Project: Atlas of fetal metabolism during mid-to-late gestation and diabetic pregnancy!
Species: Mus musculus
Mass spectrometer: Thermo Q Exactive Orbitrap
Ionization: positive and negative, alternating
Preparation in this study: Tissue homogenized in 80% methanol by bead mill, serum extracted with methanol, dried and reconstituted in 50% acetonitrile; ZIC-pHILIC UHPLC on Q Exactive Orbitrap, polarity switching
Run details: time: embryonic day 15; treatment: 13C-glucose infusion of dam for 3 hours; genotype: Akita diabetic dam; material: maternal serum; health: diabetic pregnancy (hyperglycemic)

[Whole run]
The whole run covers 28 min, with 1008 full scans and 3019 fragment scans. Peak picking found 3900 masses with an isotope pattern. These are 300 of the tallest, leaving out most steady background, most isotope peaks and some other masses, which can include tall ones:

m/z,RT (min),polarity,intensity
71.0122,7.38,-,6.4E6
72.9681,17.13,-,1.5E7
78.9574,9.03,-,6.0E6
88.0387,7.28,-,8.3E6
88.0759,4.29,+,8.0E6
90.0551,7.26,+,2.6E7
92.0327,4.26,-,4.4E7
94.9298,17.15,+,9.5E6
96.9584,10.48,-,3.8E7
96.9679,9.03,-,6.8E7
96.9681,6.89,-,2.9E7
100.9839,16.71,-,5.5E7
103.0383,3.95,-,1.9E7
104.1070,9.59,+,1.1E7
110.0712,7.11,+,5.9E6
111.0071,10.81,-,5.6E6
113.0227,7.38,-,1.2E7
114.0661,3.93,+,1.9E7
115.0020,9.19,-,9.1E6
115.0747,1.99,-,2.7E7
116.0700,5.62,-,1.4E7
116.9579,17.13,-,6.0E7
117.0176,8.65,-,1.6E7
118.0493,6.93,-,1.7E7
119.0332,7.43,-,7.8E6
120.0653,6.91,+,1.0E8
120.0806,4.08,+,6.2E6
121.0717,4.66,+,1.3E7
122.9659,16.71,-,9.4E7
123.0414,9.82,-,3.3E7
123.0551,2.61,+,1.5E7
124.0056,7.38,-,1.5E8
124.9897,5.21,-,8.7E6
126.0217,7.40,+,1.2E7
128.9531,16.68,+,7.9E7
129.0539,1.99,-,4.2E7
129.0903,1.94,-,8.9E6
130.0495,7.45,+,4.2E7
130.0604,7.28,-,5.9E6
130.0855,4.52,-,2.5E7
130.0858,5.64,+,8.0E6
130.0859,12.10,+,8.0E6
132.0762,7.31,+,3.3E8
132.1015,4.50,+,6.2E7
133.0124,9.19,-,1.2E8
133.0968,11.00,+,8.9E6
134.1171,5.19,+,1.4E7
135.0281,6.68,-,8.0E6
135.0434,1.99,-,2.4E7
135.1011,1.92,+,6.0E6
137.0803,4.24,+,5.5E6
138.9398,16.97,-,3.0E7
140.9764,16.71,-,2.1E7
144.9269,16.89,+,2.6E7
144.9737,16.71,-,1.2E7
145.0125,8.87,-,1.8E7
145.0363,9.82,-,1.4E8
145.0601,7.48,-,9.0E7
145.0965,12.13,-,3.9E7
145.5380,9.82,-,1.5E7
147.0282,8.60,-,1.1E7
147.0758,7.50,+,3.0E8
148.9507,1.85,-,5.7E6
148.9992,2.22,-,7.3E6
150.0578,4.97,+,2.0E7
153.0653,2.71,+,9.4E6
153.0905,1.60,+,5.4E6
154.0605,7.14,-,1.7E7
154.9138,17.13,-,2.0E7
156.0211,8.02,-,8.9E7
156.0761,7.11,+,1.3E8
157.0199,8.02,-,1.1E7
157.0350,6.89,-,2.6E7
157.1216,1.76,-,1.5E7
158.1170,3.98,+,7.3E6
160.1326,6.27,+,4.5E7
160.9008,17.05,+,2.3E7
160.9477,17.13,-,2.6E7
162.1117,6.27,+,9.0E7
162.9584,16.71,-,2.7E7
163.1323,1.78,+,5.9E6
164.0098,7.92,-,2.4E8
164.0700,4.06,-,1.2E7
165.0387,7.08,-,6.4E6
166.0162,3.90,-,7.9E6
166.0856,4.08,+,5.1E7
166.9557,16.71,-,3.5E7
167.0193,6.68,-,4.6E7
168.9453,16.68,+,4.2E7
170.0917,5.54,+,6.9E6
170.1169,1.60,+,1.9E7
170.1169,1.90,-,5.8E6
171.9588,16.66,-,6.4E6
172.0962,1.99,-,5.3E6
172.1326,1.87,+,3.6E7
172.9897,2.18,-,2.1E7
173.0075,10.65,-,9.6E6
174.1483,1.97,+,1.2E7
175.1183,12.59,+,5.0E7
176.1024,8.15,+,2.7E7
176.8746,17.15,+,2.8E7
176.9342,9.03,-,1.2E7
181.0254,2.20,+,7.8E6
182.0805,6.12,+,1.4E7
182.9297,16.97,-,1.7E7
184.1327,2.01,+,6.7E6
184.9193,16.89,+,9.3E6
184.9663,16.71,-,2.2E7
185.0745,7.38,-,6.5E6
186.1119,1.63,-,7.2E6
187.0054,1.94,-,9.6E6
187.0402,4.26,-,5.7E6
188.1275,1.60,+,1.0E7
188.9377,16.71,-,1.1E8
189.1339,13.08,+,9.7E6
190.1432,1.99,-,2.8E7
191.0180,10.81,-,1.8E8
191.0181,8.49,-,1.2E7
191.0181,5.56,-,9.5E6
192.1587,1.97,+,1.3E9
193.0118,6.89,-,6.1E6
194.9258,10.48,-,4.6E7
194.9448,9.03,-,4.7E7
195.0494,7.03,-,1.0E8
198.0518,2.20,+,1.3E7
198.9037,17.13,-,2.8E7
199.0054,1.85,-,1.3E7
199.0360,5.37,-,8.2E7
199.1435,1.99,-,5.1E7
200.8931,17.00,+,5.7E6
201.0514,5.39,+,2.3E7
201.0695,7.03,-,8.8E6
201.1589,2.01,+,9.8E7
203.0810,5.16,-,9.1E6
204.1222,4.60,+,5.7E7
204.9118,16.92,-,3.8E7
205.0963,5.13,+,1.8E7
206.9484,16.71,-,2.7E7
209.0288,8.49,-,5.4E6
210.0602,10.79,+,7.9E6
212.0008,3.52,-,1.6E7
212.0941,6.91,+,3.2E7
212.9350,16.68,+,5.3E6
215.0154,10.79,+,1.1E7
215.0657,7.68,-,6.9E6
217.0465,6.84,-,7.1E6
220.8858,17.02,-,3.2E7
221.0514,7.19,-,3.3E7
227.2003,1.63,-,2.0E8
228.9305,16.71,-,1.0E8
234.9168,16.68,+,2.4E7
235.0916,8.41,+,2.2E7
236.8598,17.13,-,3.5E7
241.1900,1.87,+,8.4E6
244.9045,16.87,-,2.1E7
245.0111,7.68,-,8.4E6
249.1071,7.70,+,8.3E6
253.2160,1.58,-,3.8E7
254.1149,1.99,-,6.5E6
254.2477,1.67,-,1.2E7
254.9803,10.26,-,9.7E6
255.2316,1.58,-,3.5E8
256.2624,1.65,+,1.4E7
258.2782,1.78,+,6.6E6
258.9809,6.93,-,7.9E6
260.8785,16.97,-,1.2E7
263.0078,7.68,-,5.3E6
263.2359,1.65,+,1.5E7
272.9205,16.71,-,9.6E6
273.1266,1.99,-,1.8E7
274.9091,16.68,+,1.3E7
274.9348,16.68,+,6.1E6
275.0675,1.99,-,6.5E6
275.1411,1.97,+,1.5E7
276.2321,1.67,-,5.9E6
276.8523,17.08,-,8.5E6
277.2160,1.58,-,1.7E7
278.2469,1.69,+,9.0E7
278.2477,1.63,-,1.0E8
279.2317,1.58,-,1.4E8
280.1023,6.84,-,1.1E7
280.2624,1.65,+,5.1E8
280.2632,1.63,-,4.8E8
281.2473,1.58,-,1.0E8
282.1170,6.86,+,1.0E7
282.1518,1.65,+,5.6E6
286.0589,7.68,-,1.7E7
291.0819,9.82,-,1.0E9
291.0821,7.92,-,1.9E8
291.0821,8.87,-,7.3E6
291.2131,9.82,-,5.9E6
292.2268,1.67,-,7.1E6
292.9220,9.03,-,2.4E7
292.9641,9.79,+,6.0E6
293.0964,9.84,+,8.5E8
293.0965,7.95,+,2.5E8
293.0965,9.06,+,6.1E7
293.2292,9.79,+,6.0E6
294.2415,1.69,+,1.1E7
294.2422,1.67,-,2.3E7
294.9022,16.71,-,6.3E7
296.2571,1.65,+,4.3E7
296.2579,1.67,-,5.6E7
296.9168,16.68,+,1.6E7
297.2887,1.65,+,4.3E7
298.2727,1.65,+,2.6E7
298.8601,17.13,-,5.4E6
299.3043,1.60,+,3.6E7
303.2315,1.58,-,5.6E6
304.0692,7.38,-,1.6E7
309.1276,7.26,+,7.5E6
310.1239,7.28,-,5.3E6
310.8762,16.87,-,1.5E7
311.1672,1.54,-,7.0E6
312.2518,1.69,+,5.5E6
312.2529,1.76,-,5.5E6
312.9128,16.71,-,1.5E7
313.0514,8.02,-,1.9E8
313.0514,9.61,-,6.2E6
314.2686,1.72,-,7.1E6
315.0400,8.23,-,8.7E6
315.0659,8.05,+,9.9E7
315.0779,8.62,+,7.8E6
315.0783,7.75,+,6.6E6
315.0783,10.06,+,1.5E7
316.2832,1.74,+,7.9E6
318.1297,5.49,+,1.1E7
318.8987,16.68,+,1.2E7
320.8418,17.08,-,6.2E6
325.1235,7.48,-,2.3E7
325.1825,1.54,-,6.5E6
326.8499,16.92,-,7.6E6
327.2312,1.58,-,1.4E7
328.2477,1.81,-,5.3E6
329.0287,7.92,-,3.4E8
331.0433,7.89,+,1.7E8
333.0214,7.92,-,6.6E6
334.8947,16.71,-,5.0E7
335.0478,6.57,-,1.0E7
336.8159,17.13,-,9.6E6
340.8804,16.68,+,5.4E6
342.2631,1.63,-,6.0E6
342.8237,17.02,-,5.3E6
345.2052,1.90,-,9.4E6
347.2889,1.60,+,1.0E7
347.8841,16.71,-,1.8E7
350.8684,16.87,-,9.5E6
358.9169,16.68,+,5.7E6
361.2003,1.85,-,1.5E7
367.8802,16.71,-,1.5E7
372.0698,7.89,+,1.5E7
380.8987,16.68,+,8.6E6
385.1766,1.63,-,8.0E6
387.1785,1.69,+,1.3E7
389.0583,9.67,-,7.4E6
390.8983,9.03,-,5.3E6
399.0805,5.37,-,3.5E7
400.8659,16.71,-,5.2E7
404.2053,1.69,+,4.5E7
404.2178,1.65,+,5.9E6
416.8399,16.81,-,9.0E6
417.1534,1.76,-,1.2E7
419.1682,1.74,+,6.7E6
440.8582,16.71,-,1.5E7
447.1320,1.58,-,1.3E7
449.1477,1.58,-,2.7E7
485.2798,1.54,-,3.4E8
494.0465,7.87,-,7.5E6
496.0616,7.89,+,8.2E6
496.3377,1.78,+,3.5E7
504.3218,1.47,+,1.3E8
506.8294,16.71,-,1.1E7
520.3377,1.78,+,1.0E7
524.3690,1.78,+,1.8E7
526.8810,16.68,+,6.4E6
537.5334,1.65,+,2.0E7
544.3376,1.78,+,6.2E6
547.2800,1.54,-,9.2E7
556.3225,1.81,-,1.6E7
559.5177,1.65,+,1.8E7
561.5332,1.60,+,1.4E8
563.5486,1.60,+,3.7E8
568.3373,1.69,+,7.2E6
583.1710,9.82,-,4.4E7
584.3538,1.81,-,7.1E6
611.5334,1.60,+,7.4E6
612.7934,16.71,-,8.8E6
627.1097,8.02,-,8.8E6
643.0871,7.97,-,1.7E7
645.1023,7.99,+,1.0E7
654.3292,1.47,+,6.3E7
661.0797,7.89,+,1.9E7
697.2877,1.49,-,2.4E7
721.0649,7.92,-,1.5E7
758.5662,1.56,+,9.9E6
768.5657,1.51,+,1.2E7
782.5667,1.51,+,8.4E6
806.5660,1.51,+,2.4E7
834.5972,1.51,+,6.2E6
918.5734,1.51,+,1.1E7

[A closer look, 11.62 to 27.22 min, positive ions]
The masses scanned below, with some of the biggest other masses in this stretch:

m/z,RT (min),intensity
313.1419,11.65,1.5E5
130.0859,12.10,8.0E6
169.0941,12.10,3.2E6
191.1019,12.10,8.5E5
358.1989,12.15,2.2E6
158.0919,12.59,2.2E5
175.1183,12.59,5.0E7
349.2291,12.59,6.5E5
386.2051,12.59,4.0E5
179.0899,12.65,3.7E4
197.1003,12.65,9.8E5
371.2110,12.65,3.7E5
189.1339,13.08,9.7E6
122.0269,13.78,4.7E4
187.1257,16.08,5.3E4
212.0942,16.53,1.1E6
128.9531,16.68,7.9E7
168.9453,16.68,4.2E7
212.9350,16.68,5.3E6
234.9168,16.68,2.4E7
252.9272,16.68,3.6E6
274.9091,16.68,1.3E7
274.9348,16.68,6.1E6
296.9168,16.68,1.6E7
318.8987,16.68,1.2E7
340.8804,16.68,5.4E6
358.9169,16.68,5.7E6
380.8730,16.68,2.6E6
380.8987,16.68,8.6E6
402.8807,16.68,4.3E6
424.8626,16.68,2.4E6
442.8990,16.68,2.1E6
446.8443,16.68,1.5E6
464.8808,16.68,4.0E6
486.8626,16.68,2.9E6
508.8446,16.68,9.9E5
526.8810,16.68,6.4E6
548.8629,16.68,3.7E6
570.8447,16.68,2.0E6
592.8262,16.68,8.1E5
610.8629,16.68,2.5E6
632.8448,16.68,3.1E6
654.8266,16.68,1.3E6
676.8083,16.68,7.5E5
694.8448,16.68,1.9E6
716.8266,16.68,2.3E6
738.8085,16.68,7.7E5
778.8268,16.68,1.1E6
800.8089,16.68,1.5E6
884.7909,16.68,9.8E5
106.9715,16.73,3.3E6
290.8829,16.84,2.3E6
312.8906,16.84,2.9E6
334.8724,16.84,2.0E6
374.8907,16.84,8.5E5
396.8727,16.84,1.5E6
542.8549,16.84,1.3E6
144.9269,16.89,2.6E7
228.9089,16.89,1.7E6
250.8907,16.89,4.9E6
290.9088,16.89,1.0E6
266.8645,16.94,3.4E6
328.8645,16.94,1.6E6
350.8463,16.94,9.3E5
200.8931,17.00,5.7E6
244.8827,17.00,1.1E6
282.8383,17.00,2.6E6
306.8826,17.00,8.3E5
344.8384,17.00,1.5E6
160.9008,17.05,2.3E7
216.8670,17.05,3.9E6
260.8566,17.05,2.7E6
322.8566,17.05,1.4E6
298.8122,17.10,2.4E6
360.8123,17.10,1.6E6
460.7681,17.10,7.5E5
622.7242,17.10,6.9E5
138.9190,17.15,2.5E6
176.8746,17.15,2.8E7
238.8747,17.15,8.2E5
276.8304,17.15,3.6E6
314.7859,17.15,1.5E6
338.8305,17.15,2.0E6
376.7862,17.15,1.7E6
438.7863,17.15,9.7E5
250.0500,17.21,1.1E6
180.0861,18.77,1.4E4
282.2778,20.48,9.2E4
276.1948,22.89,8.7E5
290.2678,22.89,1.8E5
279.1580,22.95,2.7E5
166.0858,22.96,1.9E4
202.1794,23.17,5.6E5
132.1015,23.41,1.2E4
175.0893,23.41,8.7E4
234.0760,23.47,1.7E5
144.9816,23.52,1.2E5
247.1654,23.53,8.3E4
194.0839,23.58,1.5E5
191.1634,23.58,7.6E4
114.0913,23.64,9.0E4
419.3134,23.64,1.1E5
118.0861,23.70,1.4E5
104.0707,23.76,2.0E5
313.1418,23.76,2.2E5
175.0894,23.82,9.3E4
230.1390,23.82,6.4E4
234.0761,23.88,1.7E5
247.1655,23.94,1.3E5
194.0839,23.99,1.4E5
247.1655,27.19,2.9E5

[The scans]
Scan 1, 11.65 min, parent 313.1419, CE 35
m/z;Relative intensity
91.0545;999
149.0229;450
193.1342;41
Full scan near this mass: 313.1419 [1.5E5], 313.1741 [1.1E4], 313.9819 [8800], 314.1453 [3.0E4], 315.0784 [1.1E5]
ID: Composition C19H21O4+; not identified further. Confidence 1.00. Class: Benzene and substituted derivatives.
Assigned peaks:
  91.0545 C7H7+
  149.0229 C8H5O3+

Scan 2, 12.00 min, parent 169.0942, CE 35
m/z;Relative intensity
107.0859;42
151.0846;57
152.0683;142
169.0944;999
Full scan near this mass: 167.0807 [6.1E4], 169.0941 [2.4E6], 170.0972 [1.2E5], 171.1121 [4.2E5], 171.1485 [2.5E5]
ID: Composition C6H14N2NaO2+; not identified further. Confidence 0.97.
Assigned peaks:
  151.0846 C6H12N2NaO+ (loss of H2O)
  152.0683 C6H11NNaO2+ (loss of NH3)
  169.0944 precursor

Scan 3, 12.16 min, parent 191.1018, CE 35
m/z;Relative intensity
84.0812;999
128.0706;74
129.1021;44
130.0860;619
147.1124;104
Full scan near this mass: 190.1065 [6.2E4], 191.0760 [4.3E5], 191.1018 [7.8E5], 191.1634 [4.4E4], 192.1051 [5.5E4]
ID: Composition C7H15N2O4+; not identified further. Confidence 1.00.
Assigned peaks:
  84.0812 C5H10N+
  128.0706 C6H10NO2+ (loss of CH5NO2)
  129.1021 C6H13N2O+ (loss of CH2O3)
  130.0860 C6H12NO2+ (loss of CH3NO2)
  147.1124 C6H15N2O2+ (loss of CO2)
Ranked candidates for C7H14N2O4 [M+H]+:
  6-amino-2-(carboxyamino)hexanoic acid, NCCCCC(NC(=O)O)C(=O)O (24%)
  Lysine Nz-Carboxylic Acid, NC(CCCCNC(=O)O)C(=O)O (13%)
  something else (63%)

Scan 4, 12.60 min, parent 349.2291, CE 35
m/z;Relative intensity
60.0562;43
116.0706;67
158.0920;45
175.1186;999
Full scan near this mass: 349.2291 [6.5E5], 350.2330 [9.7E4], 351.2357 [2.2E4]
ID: Composition C12H29N8O4+; not identified further. Confidence 0.99. Class: Carboxylic acids and derivatives.
Assigned peaks:
  116.0706 C5H10NO2+
  158.0920 C6H12N3O2+
  175.1186 C6H15N4O2+

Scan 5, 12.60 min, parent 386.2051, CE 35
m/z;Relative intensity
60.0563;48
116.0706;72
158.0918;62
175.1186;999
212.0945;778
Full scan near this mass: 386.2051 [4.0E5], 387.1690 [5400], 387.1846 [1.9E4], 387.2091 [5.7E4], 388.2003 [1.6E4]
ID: Small ions: 158.0918 C6H12N3O2+, 116.0706 C5H10NO2+. Formula: undetermined. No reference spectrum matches.

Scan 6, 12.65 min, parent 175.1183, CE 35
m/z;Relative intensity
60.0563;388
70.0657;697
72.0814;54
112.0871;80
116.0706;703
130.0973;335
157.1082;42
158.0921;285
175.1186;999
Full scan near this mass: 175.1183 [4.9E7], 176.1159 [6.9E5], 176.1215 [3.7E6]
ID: Level 2: Arginine | C6H14N4O2 | [M+H]+ | N=C(N)NCCCC(N)C(=O)O. (Carboxylic acids and derivatives).
Assigned peaks:
  70.0657 C4H8N+
  72.0814 C4H10N+
  112.0871 C5H10N3+ (loss of CH5NO2)
  116.0706 C5H10NO2+ (*CCCC(N)C(=O)O)
  130.0973 C5H12N3O+ (loss of CH3NO)
  157.1082 C6H13N4O+ (loss of H2O)
  158.0921 C6H12N3O2+ (loss of NH3)
  175.1186 precursor

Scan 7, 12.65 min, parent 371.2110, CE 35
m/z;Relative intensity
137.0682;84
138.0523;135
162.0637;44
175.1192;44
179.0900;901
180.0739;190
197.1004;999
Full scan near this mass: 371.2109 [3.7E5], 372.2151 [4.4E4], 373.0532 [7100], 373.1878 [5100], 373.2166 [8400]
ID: Elutes with scan 6, and the two masses fit one molecule, C6H14N4O2, as [M+H]+ there and [2M+Na]+ here. The ion is then C12H28N8NaO4+.
Assigned peaks:
  137.0682 C5H10N2NaO+
  162.0637 C6H9N3NaO+
  175.1192 C6H15N4O2+
  179.0900 C6H12N4NaO+
  180.0739 C6H11N3NaO2+
  197.1004 C6H14N4NaO2+

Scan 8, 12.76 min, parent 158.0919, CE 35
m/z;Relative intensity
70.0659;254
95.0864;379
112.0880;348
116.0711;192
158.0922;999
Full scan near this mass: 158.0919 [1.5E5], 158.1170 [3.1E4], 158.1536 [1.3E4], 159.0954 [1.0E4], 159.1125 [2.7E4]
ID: Elutes with scan 6, and together they fit one molecule, C6H14N4O2, as [M+H]+ there and [M+H-NH3]+ here. The ion is then C6H12N3O2+.

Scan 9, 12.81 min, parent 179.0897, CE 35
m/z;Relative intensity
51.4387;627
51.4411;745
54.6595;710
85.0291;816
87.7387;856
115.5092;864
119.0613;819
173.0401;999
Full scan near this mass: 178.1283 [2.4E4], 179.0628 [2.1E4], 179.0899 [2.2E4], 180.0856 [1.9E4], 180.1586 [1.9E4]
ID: Ion formula probably C6H12N4NaO+. Another ion of the same compound would help confirm this. Much of the strong signal is not assigned to this ion. The spectrum may be mixed.

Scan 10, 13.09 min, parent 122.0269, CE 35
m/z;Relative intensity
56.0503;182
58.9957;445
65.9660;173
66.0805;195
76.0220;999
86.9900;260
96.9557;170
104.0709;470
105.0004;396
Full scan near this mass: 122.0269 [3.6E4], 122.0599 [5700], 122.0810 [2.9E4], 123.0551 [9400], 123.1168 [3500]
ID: [M+H]+ of C3H7NO2S; a weak lead is Cysteine, NC(CS)C(=O)O or something close to it. Confidence 0.58. The spectrum may be mixed.
Assigned peaks:
  56.0503 C3H6N+ (loss of H2O2S)
  58.9957 C2H3S+ (loss of CH5NO2)
  76.0220 C2H6NS+ (loss of CH2O2)
  86.9900 C3H3OS+ (loss of H2O + NH3)
  105.0004 C3H5O2S+ (loss of NH3)
Ranked candidates for C3H7NO2S [M+H]+:
  Cysteine, NC(CS)C(=O)O (38%)
  something else (62%)

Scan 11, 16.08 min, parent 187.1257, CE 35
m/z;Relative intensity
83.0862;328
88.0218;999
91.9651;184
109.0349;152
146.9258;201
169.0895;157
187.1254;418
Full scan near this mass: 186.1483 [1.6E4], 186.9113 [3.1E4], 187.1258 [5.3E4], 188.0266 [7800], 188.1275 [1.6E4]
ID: Small ions: 83.0862 C6H11+. Formula: undetermined. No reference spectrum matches.

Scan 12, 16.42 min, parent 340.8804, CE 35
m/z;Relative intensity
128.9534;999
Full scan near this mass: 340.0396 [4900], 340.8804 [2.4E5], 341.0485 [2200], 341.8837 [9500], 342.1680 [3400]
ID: Likely inorganic or metal-containing ion. A better scan would help confirm this. Confidence 0.78.

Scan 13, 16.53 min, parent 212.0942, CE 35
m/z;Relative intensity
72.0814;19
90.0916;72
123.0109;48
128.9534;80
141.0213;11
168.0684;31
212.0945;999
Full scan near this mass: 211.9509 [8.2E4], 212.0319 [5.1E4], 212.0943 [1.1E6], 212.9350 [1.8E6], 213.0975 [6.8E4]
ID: Composition C7H18NO4S+; not identified further. Confidence 1.00. Class: Organic sulfonic acids and derivatives.
Assigned peaks:
  72.0814 C4H10N+
  90.0916 C4H12NO+
  123.0109 C3H7O3S+ (loss of C4H11NO)
  141.0213 C3H9O4S+ (loss of C4H9N)
  168.0684 C5H14NO3S+ (loss of C2H4O)
  212.0945 precursor

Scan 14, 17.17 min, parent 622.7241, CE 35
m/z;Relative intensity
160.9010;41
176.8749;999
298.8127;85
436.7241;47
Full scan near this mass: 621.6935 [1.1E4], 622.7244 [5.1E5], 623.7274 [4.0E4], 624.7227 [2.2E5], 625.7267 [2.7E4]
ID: Likely inorganic or metal-containing ion. Confidence 0.80.

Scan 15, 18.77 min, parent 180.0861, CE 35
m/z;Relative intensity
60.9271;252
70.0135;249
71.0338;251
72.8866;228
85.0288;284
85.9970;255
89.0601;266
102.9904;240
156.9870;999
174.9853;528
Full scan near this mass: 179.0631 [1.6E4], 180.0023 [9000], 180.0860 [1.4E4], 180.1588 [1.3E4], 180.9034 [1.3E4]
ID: Small ions: 89.0601 C4H9O2+. Formula: undetermined. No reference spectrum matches. The spectrum may be mixed.

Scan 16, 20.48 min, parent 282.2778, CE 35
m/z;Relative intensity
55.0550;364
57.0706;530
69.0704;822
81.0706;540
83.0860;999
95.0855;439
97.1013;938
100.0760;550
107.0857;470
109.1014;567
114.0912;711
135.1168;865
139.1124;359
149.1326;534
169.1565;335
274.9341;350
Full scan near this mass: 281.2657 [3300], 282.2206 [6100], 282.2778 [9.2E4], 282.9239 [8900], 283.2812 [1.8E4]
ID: Level 3: C18H35NO | [M+H]+ | FA 18:1 amide or isomer. Belongs to fatty acid amide.
Assigned peaks:
  55.0550 C4H7+
  57.0706 C4H9+
  69.0704 C5H9+
  81.0706 C6H9+
  83.0860 C6H11+
  95.0855 C7H11+
  97.1013 C7H13+
  100.0760 C5H10NO+
  107.0857 C8H11+
  109.1014 C8H13+
  114.0912 C6H12NO+
  135.1168 C10H15+
  139.1124 C9H15O+
  149.1326 C11H17+

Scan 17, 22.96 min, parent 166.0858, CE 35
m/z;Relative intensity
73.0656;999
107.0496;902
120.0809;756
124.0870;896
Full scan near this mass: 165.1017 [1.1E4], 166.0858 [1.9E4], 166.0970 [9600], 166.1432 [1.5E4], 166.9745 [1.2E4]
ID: C9H12NO2+; most likely C9H11NO2 as [M+H]+. No structure assigned. Confidence 0.99.
Assigned peaks:
  73.0656 C4H9O+ (loss of C5H3NO)
  107.0496 C7H7O+ (loss of C2H5NO)
  120.0809 C8H10N+ (loss of CH2O2)
Ranked candidates for C9H11NO2 [M+H]+:
  Phenylalanine, NC(Cc1ccccc1)C(=O)O (23%)
  3-amino-3-phenylpropionic acid, NC(CC(=O)O)c1ccccc1 (4%)
  something else (73%)

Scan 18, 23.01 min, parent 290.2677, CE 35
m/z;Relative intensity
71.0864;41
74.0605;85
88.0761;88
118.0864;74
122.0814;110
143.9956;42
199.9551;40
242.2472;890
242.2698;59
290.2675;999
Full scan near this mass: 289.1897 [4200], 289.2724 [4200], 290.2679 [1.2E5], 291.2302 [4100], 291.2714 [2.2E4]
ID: C16H36NO3+; most likely C16H35NO3 as [M+H]+. No structure assigned. Confidence 0.86. Class: Organonitrogen compounds.
Assigned peaks:
  71.0864 C5H11+
  74.0605 C3H8NO+
  88.0761 C4H10NO+
  118.0864 C5H12NO2+
  122.0814 C4H12NO3+
  242.2472 C15H32NO+ (loss of CH4O2)
  290.2675 precursor
Ranked candidates for C16H35NO3 [M+H]+:
  N,N-bis(2-hydroxyethyl)dodecan-1-amine oxide, CCCCCCCCCCCC[N+]([O-])(CCO)CCO (49%)
  something else (51%)

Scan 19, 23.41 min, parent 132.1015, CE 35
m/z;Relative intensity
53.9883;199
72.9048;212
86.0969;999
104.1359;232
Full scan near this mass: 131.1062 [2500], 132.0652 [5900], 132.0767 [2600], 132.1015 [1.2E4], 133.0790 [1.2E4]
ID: C6H14NO2+; most likely C6H13NO2 as [M+H]+. No structure assigned. Confidence 0.77. Class: Carboxylic acids and derivatives.
Assigned peaks:
  86.0969 C5H12N+ (loss of CH2O2)
Ranked candidates for C6H13NO2 [M+H]+:
  Isoleucine, CCC(C)C(N)C(=O)O (27%)
  Leucine, CC(C)CC(N)C(=O)O (5%)
  something else (68%)

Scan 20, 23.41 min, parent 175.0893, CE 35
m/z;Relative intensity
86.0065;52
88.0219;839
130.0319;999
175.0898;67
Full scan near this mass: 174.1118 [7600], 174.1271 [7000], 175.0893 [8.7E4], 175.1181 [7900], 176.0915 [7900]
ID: Tentatively N,N-dimethylmorpholine-4-carbothioamide, CN(C)C(=S)N1CCOCC1 (C7H14N2OS, [M+H]+). Confidence 0.59.
Assigned peaks:
  86.0065 C3H4NS+ (loss of C4H11NO)
  88.0219 C3H6NS+ (loss of C4H9NO)
  130.0319 C5H8NOS+ (loss of C2H7N)
  175.0898 precursor
Ranked candidates for C7H14N2OS [M+H]+:
  N,N-dimethylmorpholine-4-carbothioamide, CN(C)C(=S)N1CCOCC1 (59%)
  something else (41%)

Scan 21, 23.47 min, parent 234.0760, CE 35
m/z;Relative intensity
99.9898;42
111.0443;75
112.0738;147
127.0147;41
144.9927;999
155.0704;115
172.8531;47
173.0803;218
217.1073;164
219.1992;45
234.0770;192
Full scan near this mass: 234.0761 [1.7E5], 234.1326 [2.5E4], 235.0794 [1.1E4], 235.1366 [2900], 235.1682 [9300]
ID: Tentatively C[N+](C)(CCO)CCCS(=O)(=O)[O-] (C7H17NO4S, [M+Na]+). Confidence 0.59. Class: Organic sulfonic acids and derivatives.
Assigned peaks:
  111.0443 C6H7O2+
  112.0738 C4H11NNaO+
  144.9927 C3H6NaO3S+ (loss of C4H11NO)
  234.0770 precursor
Ranked candidates for C7H17NO4S [M+Na]+:
  C[N+](C)(CCO)CCCS(=O)(=O)[O-] (59%)
  something else (41%)

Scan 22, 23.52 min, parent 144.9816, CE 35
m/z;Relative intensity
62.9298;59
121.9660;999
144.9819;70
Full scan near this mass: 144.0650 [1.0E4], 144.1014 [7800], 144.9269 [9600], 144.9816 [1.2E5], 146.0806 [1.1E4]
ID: Likely inorganic or metal-containing ion. Confidence 0.65.

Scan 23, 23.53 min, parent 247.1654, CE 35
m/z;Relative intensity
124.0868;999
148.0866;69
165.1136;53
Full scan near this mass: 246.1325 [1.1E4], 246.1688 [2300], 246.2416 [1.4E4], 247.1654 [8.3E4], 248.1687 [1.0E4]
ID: Ion formula probably C12H19N6+. A better scan would help confirm this. Confidence 0.73.
Assigned peaks:
  124.0868 C6H10N3+
  148.0866 C8H10N3+ (loss of C4H9N3)
  165.1136 C8H13N4+ (loss of C4H6N2)

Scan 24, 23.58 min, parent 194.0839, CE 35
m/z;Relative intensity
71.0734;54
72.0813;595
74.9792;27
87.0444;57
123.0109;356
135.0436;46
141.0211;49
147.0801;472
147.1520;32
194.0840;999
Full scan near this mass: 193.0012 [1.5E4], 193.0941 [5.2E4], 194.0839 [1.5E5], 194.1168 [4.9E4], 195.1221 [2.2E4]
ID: C7H16NO3S+; most likely C7H17NO4S as [M+H-H2O]+. No structure assigned. A better scan would help confirm this. Confidence 0.71.
Assigned peaks:
  72.0813 C4H10N+
  87.0444 C4H7O2+
  123.0109 C3H7O3S+ (loss of C4H9N)
  194.0840 precursor
Ranked candidates for C7H17NO4S [M+H-H2O]+:
  3-[2-hydroxypropyl(methyl)amino]propane-1-sulfonic acid, CC(O)CN(C)CCCS(=O)(=O)O (32%)
  something else (68%)

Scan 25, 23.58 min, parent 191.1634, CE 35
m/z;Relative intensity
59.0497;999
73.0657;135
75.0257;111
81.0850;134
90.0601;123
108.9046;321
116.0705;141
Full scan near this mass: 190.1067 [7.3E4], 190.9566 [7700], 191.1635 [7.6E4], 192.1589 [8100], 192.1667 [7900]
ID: Ion formula probably C10H23O3+. Confidence 0.86. Class: Organooxygen compounds.
Assigned peaks:
  59.0497 C3H7O+
  73.0657 C4H9O+

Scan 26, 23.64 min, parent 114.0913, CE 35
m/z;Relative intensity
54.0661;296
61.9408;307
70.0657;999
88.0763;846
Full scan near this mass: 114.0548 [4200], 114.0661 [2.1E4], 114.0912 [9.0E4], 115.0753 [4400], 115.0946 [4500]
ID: Ion formula probably C6H12NO+. Confidence 0.86.
Assigned peaks:
  70.0657 C4H8N+ (loss of C2H4O)
  88.0763 C4H10NO+ (loss of C2H2)

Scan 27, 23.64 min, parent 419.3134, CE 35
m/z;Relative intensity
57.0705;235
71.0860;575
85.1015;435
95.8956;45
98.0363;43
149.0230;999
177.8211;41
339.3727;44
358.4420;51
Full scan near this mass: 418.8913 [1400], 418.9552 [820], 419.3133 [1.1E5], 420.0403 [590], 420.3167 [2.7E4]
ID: C26H43O4+; most likely C26H42O4 as [M+H]+. No structure assigned. Confidence 0.97. Class: Benzene and substituted derivatives.
Assigned peaks:
  57.0705 C4H9+
  71.0860 C5H11+
  85.1015 C6H13+
  149.0230 C8H5O3+

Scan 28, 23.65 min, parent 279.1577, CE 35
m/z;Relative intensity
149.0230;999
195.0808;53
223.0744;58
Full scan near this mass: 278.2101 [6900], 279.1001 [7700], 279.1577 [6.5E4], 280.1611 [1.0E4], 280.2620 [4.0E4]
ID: C16H23O4+; most likely C16H22O4 as [M+H]+. No structure assigned. Confidence 0.70. Class: Benzene and substituted derivatives.
Assigned peaks:
  149.0230 C8H5O3+
  195.0808 C14H11O+
Ranked candidates for C16H22O4 [M+H]+:
  Diisobutyl phthalate, CC(C)COC(=O)c1ccccc1C(=O)OCC(C)C (29%)
  Dibutyl phthalate, CCCCOC(=O)c1ccccc1C(=O)OCCCC (7%)
  something else (64%)

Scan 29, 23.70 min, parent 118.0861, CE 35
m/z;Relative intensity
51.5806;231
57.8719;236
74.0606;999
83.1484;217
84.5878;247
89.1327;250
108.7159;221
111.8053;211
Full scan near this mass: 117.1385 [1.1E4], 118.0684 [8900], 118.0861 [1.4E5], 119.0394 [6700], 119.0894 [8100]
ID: Composition C5H12NO2+; not identified further. A better scan would help confirm this. Much of the strong signal is not assigned to this ion.

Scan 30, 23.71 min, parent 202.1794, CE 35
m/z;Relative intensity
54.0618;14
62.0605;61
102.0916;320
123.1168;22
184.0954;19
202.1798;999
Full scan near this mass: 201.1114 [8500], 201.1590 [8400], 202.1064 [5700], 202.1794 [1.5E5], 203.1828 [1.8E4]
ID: [M+H]+ of C11H23NO2, probably 4-Hydroxy-1-(2-hydroxyethyl)-2,2,6,6-tetramethylpiperidine, CC1(C)CC(O)CC(C)(C)N1CCO. Confidence 0.77. Class: Piperidines.
Assigned peaks:
  62.0605 C2H8NO+
  102.0916 C5H12NO+
  123.1168 C9H15+
  202.1798 precursor
Ranked candidates for C11H23NO2 [M+H]+:
  4-Hydroxy-1-(2-hydroxyethyl)-2,2,6,6-tetramethylpiperidine, CC1(C)CC(O)CC(C)(C)N1CCO (77%)
  1-(2-hydroxyethyl)-2,2,5,6-tetramethylpiperidin-4-ol, CC1C(O)CC(C)(C)N(CCO)C1C (4%)
  1-(2-hydroxyethyl)-2,2,5,5-tetramethylpiperidin-4-ol, CC1(C)CN(CCO)C(C)(C)CC1O (4%)
  something else (15%)

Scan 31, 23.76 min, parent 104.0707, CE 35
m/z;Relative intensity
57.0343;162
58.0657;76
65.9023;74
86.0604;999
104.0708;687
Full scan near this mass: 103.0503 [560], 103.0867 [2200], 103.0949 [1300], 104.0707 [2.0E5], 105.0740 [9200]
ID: Tentatively 3-aminoisobutanoic acid, CC(CN)C(=O)O (C4H9NO2, [M+H]+). Confidence 0.62.
Assigned peaks:
  57.0343 C3H5O+ (loss of CH5NO)
  58.0657 C3H8N+ (loss of CH2O2)
  86.0604 C4H8NO+ (loss of H2O)
  104.0708 precursor
Ranked candidates for C4H9NO2 [M+H]+:
  3-aminoisobutanoic acid, CC(CN)C(=O)O (62%)
  something else (38%)

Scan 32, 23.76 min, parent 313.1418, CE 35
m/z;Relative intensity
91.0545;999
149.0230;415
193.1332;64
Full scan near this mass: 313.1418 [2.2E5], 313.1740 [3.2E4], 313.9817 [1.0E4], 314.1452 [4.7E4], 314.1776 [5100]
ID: Likely Benzyl butyl phthalate, CCCCOC(=O)c1ccccc1C(=O)OCc1ccccc1 or a close isomer (C19H20O4, [M+H]+). Confidence 0.86. Class: Benzene and substituted derivatives.
Assigned peaks:
  91.0545 C7H7+
  149.0230 C8H5O3+

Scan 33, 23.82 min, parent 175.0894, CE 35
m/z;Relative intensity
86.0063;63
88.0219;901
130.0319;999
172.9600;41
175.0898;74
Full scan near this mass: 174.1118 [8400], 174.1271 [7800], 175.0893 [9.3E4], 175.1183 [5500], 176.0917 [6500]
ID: Tentatively N,N-dimethylmorpholine-4-carbothioamide, CN(C)C(=S)N1CCOCC1 (C7H14N2OS, [M+H]+). Confidence 0.58.
Assigned peaks:
  86.0063 C3H4NS+ (loss of C4H11NO)
  88.0219 C3H6NS+ (loss of C4H9NO)
  130.0319 C5H8NOS+ (loss of C2H7N)
  175.0898 precursor
Ranked candidates for C7H14N2OS [M+H]+:
  N,N-dimethylmorpholine-4-carbothioamide, CN(C)C(=S)N1CCOCC1 (58%)
  something else (42%)

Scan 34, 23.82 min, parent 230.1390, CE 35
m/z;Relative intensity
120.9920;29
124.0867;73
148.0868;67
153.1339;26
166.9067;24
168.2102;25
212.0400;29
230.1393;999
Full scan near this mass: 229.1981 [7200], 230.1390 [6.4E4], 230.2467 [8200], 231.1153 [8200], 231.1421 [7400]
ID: Ion formula probably C12H16N5+. A better scan would help confirm this. Confidence 0.89.
Assigned peaks:
  124.0867 C6H10N3+
  148.0868 C8H10N3+ (loss of C4H6N2)
  230.1393 precursor

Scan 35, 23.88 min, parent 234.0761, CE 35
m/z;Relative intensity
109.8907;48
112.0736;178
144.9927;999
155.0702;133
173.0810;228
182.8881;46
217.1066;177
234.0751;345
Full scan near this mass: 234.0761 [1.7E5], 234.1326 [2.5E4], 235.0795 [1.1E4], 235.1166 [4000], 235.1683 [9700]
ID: Tentatively C[N+](C)(CCO)CCCS(=O)(=O)[O-] (C7H17NO4S, [M+Na]+). Confidence 0.59. Class: Organic sulfonic acids and derivatives.
Assigned peaks:
  112.0736 C4H11NNaO+
  144.9927 C3H6NaO3S+ (loss of C4H11NO)
  234.0751 precursor
Ranked candidates for C7H17NO4S [M+Na]+:
  C[N+](C)(CCO)CCCS(=O)(=O)[O-] (59%)
  something else (41%)

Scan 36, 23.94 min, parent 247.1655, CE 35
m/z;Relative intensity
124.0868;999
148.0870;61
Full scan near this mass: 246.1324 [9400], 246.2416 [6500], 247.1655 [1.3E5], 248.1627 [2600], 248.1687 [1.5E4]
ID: Ion formula probably C12H19N6+. Confidence 0.74.
Assigned peaks:
  124.0868 C6H10N3+
  148.0870 C8H10N3+ (loss of C4H9N3)

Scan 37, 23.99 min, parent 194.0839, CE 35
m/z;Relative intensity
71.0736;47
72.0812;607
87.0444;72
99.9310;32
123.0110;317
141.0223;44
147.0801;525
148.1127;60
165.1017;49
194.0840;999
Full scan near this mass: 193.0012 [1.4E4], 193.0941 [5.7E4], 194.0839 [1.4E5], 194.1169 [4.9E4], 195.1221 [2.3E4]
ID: C7H16NO3S+; most likely C7H17NO4S as [M+H-H2O]+. No structure assigned. A better scan would help confirm this. Confidence 0.71.
Assigned peaks:
  72.0812 C4H10N+
  87.0444 C4H7O2+
  123.0110 C3H7O3S+ (loss of C4H9N)
  194.0840 precursor
Ranked candidates for C7H17NO4S [M+H-H2O]+:
  3-[2-hydroxypropyl(methyl)amino]propane-1-sulfonic acid, CC(O)CN(C)CCCS(=O)(=O)O (32%)
  something else (68%)

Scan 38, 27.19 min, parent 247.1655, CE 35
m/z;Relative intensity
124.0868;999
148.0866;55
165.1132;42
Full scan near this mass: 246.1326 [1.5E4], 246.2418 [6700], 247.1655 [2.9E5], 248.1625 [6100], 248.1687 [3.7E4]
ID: Composition C12H19N6+; not identified further. Another ion of the same compound would help confirm this. Confidence 0.98.
Assigned peaks:
  124.0868 C6H10N3+
  148.0866 C8H10N3+ (loss of C4H9N3)
  165.1132 C8H13N4+ (loss of C4H6N2)

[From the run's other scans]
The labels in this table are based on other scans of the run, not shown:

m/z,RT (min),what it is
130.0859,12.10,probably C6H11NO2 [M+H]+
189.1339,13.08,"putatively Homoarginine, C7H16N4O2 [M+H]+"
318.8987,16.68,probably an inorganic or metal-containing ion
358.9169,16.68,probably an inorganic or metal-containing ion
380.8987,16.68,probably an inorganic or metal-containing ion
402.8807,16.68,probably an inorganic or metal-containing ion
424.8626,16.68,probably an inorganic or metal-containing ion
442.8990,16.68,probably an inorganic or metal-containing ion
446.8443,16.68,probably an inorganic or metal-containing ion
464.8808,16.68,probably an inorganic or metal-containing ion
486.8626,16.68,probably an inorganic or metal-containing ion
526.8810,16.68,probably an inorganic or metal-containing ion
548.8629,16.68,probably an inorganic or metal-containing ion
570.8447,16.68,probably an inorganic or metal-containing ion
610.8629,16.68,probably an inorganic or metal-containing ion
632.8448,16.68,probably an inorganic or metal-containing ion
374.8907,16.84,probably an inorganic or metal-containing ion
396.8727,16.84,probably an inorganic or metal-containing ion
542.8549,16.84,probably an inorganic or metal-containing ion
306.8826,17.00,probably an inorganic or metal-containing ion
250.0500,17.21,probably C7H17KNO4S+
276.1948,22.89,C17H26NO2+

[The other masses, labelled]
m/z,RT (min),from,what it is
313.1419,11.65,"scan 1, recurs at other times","C19H21O4+ (perhaps background, or a peak's tail)"
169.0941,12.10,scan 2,C6H14N2NaO2+
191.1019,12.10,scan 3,C7H15N2O4+
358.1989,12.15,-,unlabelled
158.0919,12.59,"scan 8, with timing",probably [M+H-NH3]+ of the molecule that gives 175.1183 (putatively Arginine)
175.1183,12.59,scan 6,"putatively Arginine, C6H14N4O2 [M+H]+"
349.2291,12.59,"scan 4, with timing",probably [2M+H]+ of the molecule that gives 175.1183 (putatively Arginine)
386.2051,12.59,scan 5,unlabelled
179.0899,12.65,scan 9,tentatively C6H12N4NaO+ (the spectrum may be mixed)
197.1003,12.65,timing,probably [M+Na]+ of the molecule that gives 175.1183 (putatively Arginine)
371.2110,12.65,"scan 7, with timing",probably [2M+Na]+ of the molecule that gives 175.1183 (putatively Arginine)
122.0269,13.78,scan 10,"tentatively Cysteine or an isomer, C3H7NO2S [M+H]+ (the spectrum may be mixed)"
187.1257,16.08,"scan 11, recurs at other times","unlabelled (perhaps background, or a peak's tail)"
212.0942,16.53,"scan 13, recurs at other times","C7H18NO4S+ (perhaps background, or a peak's tail)"
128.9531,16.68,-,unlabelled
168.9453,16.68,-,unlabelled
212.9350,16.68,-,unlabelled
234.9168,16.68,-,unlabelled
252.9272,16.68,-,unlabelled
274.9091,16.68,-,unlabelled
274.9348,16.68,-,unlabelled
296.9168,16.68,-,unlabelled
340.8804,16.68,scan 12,probably an inorganic or metal-containing ion
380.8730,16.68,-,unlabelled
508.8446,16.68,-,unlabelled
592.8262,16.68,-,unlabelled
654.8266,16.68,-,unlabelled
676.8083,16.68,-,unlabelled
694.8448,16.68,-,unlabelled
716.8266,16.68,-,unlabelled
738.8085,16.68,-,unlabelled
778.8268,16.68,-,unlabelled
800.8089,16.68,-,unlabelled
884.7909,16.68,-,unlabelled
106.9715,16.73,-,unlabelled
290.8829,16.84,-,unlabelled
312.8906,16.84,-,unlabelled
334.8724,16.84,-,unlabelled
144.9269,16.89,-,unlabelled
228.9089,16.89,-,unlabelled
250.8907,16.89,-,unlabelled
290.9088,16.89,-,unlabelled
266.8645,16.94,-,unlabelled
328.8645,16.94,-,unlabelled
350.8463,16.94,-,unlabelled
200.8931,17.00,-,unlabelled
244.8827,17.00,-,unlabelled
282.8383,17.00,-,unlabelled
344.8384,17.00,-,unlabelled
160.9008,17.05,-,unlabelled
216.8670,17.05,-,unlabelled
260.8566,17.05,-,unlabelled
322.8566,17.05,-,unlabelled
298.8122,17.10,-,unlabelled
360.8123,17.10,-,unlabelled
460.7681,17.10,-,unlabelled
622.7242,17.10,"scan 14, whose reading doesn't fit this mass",unlabelled
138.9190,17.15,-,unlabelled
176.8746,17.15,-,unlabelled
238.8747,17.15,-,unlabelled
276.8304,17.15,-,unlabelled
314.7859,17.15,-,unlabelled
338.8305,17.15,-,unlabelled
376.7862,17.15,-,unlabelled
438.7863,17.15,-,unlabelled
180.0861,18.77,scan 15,unlabelled
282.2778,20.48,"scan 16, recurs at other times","tentatively FA 18:1 amide or an isomer, C18H35NO [M+H]+, usually a lab contaminant (perhaps background, or a peak's tail)"
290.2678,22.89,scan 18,probably C16H35NO3 [M+H]+
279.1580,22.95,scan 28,probably C16H22O4 [M+H]+
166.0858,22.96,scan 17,probably C9H11NO2 [M+H]+
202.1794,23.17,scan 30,"likely 4-Hydroxy-1-(2-hydroxyethyl)-2,2,6,6-tetramethylpiperidine, C11H23NO2 [M+H]+, usually a lab contaminant"
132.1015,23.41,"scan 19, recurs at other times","probably C6H13NO2 [M+H]+ (perhaps background, or a peak's tail)"
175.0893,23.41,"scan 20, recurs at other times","tentatively N,N-dimethylmorpholine-4-carbothioamide, C7H14N2OS [M+H]+ (perhaps background, or a peak's tail)"
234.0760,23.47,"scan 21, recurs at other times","tentatively C[N+](C)(CCO)CCCS(=O)(=O)[O-], C7H17NO4S [M+Na]+, usually a lab contaminant (perhaps background, or a peak's tail)"
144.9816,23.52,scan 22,probably an inorganic or metal-containing ion
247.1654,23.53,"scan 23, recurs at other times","tentatively C12H19N6+ (perhaps background, or a peak's tail)"
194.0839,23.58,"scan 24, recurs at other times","probably C7H17NO4S [M+H-H2O]+ (perhaps background, or a peak's tail)"
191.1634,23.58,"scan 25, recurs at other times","tentatively C10H23O3+ (perhaps background, or a peak's tail)"
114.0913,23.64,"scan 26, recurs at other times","tentatively C6H12NO+ (perhaps background, or a peak's tail)"
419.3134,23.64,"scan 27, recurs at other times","probably C26H42O4 [M+H]+ (perhaps background, or a peak's tail)"
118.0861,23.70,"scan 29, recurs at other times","probably C5H12NO2+ (the spectrum may be mixed) (perhaps background, or a peak's tail)"
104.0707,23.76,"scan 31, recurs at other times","tentatively 3-aminoisobutanoic acid, C4H9NO2 [M+H]+ (perhaps background, or a peak's tail)"
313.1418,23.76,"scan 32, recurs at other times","likely Benzyl butyl phthalate or an isomer, C19H20O4 [M+H]+, usually a lab contaminant (perhaps background, or a peak's tail)"
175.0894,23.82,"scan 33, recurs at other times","tentatively N,N-dimethylmorpholine-4-carbothioamide, C7H14N2OS [M+H]+ (perhaps background, or a peak's tail)"
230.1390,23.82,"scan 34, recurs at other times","tentatively C12H16N5+ (perhaps background, or a peak's tail)"
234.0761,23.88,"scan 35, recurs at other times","tentatively C[N+](C)(CCO)CCCS(=O)(=O)[O-], C7H17NO4S [M+Na]+, usually a lab contaminant (perhaps background, or a peak's tail)"
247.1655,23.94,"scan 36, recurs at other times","tentatively C12H19N6+ (perhaps background, or a peak's tail)"
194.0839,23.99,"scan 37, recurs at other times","probably C7H17NO4S [M+H-H2O]+ (perhaps background, or a peak's tail)"
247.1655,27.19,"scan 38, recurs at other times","probably C12H19N6+ (perhaps background, or a peak's tail)"

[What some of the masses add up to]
- At 12.59 min, 5 masses probably come from one molecule, putatively Arginine (C6H14N4O2): 175.1183 [M+H]+, 197.1003 [M+Na]+, 349.2291 [2M+H]+, 371.2110 [2M+Na]+ and 158.0919 [M+H-NH3]+.